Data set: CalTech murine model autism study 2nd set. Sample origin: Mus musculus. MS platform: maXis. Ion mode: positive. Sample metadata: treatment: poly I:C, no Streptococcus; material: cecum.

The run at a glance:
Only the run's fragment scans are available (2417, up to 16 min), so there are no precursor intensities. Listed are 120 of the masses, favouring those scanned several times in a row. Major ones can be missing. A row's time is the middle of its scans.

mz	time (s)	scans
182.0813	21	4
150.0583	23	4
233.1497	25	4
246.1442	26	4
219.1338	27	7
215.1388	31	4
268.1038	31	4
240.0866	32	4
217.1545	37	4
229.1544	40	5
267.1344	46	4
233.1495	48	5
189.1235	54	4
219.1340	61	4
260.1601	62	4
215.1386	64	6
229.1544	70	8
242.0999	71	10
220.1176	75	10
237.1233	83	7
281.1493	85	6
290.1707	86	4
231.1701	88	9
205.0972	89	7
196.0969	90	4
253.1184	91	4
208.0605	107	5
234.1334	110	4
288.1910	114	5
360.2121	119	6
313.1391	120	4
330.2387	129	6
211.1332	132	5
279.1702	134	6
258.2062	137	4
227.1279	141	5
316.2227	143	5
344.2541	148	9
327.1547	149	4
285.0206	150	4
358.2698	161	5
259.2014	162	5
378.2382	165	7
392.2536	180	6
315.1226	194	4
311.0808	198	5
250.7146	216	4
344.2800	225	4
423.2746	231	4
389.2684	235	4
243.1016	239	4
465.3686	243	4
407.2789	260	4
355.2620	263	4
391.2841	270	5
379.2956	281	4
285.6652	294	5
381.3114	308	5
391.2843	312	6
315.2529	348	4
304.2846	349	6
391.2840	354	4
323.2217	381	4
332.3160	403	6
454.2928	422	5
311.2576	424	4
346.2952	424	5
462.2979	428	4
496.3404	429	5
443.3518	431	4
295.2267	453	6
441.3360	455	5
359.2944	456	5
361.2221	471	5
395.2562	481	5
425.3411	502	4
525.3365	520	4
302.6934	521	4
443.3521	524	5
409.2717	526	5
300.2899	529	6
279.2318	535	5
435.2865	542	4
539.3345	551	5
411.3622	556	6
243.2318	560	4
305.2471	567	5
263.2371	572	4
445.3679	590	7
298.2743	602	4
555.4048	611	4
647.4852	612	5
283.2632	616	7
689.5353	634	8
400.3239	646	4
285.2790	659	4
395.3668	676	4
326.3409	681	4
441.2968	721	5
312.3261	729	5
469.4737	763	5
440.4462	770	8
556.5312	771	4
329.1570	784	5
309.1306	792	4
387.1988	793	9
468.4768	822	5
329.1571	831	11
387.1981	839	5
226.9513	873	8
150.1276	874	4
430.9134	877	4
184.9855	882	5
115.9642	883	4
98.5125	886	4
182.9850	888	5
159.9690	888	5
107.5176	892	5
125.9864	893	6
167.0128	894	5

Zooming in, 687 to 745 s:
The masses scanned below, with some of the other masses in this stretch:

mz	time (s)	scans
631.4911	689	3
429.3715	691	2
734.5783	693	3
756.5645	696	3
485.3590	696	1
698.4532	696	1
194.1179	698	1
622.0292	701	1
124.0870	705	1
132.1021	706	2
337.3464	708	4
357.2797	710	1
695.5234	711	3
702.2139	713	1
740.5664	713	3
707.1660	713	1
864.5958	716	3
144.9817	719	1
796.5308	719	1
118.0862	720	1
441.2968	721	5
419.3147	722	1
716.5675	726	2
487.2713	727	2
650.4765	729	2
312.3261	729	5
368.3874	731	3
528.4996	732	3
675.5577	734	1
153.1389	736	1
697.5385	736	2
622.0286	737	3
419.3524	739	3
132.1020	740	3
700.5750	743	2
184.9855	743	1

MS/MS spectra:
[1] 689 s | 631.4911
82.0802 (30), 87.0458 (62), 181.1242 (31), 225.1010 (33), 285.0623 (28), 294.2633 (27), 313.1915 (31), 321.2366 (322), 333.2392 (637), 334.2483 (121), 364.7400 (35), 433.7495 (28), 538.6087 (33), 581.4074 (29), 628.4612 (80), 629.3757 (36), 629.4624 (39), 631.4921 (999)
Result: Ion formula probably C37H68NaO6+. (p = 0.60).
Assigned peaks:
- 333.2392 C19H34NaO3+
- 631.4921 C37H68NaO6+ (precursor)

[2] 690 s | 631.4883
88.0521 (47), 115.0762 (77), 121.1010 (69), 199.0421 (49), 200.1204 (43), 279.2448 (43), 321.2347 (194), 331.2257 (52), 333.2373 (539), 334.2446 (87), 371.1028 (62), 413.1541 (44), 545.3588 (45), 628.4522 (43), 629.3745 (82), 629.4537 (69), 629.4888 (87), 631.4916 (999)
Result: Low-mass fragments fit 121.1010 C9H13+.

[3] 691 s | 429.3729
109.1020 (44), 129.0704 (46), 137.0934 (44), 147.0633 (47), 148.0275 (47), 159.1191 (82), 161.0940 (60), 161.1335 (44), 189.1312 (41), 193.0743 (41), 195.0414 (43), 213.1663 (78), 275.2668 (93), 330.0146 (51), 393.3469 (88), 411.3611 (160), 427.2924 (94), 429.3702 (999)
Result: The ion is C29H49O2+.

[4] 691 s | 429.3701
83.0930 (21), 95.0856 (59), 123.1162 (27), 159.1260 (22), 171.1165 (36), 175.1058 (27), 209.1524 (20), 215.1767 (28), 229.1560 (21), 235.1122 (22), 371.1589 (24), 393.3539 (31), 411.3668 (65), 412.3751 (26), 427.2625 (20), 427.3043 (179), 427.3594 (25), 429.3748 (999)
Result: Low-mass fragments fit 171.1165 C13H15+, 95.0856 C7H11+.

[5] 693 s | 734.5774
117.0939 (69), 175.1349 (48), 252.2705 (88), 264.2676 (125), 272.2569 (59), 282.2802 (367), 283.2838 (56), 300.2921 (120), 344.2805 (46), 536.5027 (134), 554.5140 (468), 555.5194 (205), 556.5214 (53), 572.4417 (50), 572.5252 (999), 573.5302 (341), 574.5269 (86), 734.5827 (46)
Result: Likely formula C40H79NO10 ([M+H]+, ion C40H80NO10+). (p = 0.97).
Assigned peaks:
- 264.2676 C18H34N+
- 282.2802 C18H36NO+
- 344.2805 C19H38NO4+
- 536.5027 C34H66NO3+
- 554.5140 C34H68NO4+
- 572.5252 C34H70NO5+
- 734.5827 C40H80NO10+ (precursor)

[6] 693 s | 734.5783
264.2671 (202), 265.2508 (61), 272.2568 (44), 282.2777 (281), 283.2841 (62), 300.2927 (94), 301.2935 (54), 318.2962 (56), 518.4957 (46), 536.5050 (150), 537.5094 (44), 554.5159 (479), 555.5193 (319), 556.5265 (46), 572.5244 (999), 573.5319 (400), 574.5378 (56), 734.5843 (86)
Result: Likely formula C40H79NO10 ([M+H]+, ion C40H80NO10+). (p = 0.98).
Assigned peaks:
- 536.5050 C34H66NO3+
- 554.5159 C34H68NO4+
- 572.5244 C34H70NO5+

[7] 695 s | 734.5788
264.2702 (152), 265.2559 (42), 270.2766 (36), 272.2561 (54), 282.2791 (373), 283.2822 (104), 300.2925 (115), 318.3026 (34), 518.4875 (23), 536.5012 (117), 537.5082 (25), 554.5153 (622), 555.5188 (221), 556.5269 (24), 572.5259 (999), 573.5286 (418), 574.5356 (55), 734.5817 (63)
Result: Likely formula C40H79NO10 ([M+H]+, ion C40H80NO10+). A better scan would help confirm this. (p = 0.84).
Assigned peaks:
- 282.2791 C18H36NO+
- 554.5153 C34H68NO4+
- 572.5259 C34H70NO5+
- 734.5817 C40H80NO10+ (precursor)

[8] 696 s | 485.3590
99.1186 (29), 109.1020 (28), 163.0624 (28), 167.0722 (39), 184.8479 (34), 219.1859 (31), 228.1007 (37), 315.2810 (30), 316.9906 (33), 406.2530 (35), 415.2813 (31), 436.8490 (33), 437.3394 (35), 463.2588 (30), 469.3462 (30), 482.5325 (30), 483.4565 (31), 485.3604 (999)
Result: Ion formula probably C29H50NaO4+. Another ion of the same compound would help confirm this.

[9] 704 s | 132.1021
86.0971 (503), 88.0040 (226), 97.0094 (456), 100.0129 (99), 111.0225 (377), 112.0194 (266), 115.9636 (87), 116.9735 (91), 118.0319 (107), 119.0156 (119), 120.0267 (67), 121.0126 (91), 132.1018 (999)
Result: Tentatively Leucine, CC(C)CC(N)C(=O)O or a related isomer (C6H13NO2, [M+H]+). Much of the strong signal is not assigned to this ion.

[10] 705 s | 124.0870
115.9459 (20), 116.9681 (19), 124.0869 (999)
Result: Ion formula probably C6H10N3+. A better scan would help confirm this.

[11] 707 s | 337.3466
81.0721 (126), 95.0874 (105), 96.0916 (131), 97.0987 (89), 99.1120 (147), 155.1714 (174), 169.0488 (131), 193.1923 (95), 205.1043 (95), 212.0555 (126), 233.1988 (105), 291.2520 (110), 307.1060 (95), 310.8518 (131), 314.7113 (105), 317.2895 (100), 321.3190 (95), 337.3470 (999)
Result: Ion formula probably C23H45O+. Another ion of the same compound would help confirm this.

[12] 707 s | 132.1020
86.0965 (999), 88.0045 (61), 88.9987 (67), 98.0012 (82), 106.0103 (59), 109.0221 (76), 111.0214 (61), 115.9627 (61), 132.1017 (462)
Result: Tentatively Leucine, CC(C)CC(N)C(=O)O or a related isomer (C6H13NO2, [M+H]+). (p = 0.51).
Assigned peaks:
- 86.0965 C5H12N+ (CH2O2 lost)
- 132.1017 C6H14NO2+ (precursor)

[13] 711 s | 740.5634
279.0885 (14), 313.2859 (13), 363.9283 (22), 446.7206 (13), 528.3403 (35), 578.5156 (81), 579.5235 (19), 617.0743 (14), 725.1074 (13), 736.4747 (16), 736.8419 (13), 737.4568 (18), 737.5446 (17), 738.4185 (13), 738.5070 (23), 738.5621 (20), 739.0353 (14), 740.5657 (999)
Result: The ion is C40H79NNaO9+. Another ion of the same compound would help confirm this.

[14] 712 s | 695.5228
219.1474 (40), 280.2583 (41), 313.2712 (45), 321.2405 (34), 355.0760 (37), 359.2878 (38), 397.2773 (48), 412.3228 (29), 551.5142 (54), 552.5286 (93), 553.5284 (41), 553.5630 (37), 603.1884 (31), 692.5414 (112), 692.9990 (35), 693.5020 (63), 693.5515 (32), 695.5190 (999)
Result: Ion formula probably C42H72NaO6+. Another ion of the same compound would help confirm this.

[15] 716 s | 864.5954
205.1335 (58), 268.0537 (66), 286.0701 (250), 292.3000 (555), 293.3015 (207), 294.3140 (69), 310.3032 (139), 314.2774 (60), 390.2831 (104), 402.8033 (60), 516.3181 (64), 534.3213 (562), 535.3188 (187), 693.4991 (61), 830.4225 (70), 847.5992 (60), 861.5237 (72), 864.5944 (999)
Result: Ion formula probably C45H87NO12P+.

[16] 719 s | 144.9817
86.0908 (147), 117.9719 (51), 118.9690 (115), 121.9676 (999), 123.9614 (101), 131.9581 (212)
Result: Reads as inorganic or metal-containing ion. (p = 0.80)

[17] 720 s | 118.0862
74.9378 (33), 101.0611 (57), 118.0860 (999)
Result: The ion is C5H12NO2+. A better scan would help confirm this.

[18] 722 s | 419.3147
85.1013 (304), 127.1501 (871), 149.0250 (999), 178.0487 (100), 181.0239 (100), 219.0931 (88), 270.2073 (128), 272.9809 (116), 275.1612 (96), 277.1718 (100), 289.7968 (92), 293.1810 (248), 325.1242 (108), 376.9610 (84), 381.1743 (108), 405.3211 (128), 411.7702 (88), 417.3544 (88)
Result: The ion is C26H43O4+. A better scan would help confirm this. Much of the strong signal is not assigned to this ion.

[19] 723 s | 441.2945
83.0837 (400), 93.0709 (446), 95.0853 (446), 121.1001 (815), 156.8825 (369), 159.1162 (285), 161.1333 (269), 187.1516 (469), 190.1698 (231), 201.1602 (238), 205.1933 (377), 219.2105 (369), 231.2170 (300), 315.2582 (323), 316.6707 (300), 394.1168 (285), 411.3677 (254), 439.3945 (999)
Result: Low-mass fragments fit 95.0853 C7H11+.

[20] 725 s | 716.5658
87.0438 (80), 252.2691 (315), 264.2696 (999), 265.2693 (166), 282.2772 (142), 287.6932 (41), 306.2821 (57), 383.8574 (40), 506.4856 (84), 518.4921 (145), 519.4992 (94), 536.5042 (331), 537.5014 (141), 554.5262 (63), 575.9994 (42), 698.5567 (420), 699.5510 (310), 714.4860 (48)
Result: Likely formula C40H77NO9 ([M+H]+, ion C40H78NO9+). (p = 0.96).
Assigned peaks:
- 87.0438 C4H7O2+
- 252.2691 C17H34N+
- 264.2696 C18H34N+
- 518.4921 C34H64NO2+
- 536.5042 C34H66NO3+
- 537.5014 C38H65O+
- 698.5567 C40H76NO8+ (H2O lost)

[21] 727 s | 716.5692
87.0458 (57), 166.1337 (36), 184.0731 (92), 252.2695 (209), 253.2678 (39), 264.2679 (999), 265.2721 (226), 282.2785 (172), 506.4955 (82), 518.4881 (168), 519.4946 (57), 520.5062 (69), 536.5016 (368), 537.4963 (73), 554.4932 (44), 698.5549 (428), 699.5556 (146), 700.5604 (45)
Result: Likely formula C40H77NO9 ([M+H]+, ion C40H78NO9+). (p = 0.96).
Assigned peaks:
- 252.2695 C17H34N+
- 264.2679 C18H34N+
- 282.2785 C18H36NO+
- 554.4932 C37H64NO2+
- 698.5549 C40H76NO8+ (H2O lost)

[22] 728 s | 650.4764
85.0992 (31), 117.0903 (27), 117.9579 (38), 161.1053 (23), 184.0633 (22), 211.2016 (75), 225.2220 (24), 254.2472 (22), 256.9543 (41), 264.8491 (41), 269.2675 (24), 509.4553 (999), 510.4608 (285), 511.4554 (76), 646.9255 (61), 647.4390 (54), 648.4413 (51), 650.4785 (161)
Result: PE 29:0, C34H68NO8P, [M+H]+; phosphatidylethanolamine by its class-specific fragments.
Assigned peaks:
- 509.4553 C32H61O4+
- 650.4785 C34H69NO8P+ (precursor)

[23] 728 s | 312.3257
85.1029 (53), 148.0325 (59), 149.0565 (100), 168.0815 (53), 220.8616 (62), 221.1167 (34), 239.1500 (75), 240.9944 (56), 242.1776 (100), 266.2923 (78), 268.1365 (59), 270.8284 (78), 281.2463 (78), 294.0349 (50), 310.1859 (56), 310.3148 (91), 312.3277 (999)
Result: Ion formula probably C20H42NO+. A better scan would help confirm this.

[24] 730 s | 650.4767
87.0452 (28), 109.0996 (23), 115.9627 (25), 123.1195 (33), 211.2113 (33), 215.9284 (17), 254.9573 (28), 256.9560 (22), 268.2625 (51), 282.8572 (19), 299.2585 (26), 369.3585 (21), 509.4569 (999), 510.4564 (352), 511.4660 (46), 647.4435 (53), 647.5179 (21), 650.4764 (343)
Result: PE 29:0, C34H68NO8P, [M+H]+; phosphatidylethanolamine by its class-specific fragments.
Assigned peaks:
- 268.2625 C17H34NO+
- 509.4569 C32H61O4+
- 650.4764 C34H69NO8P+ (precursor)

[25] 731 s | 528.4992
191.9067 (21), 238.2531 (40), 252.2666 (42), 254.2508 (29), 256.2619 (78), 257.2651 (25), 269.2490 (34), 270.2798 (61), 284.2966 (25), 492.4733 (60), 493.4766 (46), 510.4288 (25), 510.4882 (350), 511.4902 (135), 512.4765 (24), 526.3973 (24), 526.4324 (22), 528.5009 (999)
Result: Likely formula C32H65NO4 ([M+H]+, ion C32H66NO4+). A better scan would help confirm this. (p = 0.75).
Assigned peaks:
- 238.2531 C16H32N+
- 270.2798 C17H36NO+
- 510.4882 C32H64NO3+ (H2O lost)
- 528.5009 C32H66NO4+ (precursor)

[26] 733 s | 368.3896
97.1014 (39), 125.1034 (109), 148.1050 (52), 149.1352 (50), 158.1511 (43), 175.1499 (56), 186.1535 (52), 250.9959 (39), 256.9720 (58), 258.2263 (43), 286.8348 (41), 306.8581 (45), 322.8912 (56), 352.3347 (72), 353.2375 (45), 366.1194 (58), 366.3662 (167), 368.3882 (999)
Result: Ion formula probably C24H50NO+. A better scan would help confirm this.

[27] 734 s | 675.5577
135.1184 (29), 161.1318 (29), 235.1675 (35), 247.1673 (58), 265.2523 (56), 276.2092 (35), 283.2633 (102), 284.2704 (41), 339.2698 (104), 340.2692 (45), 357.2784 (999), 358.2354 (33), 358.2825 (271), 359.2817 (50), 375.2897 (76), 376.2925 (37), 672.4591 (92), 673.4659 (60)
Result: Likely formula C42H74O6 ([M+H]+, ion C42H75O6+). (p = 0.86). Likely class: Steroids and steroid derivatives.
Possible structures for C42H74O6 [M+H]+ (probability):
- 0.08 CCCCCCC(O)CCCCCCCCCCC(=O)OC1CCC2(C)C(CCC3C2CC(O)C2(C)C(C(C)CCC(=O)O)CCC32)C1 (in silico)
- 0.06 CCCCCCC(O)CCCCCCCCCCC(=O)OC1CCC2(C)C(C1)CC(O)C1C2CCC2(C)C(C(C)CCC(=O)O)CCC12 (in silico)
- 0.86 none of these
Assigned peaks:
- 265.2523 C18H33O+
- 283.2633 C18H35O2+
- 357.2784 C24H37O2+
- 375.2897 C24H39O3+

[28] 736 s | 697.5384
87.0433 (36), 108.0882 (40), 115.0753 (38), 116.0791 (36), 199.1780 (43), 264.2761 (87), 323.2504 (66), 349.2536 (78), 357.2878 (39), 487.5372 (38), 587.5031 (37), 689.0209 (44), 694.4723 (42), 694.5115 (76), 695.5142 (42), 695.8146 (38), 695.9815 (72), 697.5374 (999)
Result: Appears at about the same time as scan 27, and together they fit one molecule, C42H74O6, as [M+H]+ there and [M+Na]+ here. So this ion is probably C42H74NaO6+.

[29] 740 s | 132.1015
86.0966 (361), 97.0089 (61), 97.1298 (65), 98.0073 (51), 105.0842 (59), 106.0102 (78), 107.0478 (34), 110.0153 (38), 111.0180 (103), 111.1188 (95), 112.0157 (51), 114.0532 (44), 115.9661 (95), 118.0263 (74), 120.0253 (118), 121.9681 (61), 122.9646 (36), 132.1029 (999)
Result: Tentatively Leucine, CC(C)CC(N)C(=O)O or a related isomer (C6H13NO2, [M+H]+).

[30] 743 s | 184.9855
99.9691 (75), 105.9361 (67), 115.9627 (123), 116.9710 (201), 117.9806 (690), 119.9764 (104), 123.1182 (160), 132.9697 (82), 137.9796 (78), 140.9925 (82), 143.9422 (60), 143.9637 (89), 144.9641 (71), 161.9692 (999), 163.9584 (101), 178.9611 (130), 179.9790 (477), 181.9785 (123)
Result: Reads as inorganic or metal-containing ion. (p = 0.80)

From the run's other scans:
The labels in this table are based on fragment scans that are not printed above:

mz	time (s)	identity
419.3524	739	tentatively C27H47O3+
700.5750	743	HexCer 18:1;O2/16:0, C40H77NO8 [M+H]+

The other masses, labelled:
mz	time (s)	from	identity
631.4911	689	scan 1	tentatively C37H68NaO6+
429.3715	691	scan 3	probably C29H49O2+
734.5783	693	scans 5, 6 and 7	probably C40H79NO10 [M+H]+
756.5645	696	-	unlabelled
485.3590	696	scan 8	tentatively C29H50NaO4+
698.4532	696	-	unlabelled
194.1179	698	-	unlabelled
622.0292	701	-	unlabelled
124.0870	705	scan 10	tentatively C6H10N3+
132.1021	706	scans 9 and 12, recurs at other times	tentatively Leucine or an isomer, C6H13NO2 [M+H]+ (the spectrum may be mixed) (perhaps background, or a peak's tail)
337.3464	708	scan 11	tentatively C23H45O+
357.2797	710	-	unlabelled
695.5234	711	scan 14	tentatively C42H72NaO6+
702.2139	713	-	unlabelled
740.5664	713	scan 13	probably C40H79NNaO9+
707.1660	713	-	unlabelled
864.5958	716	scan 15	tentatively C45H87NO12P+
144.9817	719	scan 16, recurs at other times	probably an inorganic or metal-containing ion (perhaps background, or a peak's tail)
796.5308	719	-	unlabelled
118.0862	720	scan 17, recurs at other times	probably C5H12NO2+ (perhaps background, or a peak's tail)
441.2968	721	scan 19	unlabelled
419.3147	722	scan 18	probably C26H43O4+ (the spectrum may be mixed)
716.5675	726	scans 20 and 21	probably C40H77NO9 [M+H]+
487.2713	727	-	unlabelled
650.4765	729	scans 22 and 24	PE 29:0, C34H68NO8P [M+H]+
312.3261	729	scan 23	tentatively C20H42NO+
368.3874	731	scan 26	tentatively C24H50NO+
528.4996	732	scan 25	probably C32H65NO4 [M+H]+
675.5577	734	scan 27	probably C42H74O6 [M+H]+
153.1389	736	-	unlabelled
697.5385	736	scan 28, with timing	probably [M+Na]+ of the molecule that gives 675.5577 (C42H74O6)
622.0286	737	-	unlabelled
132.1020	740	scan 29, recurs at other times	tentatively Leucine or an isomer, C6H13NO2 [M+H]+ (perhaps background, or a peak's tail)
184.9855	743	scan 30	probably an inorganic or metal-containing ion

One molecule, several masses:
- At 734 s, 2 masses probably come from one molecule, C42H74O6: 675.5577 [M+H]+ and 697.5385 [M+Na]+.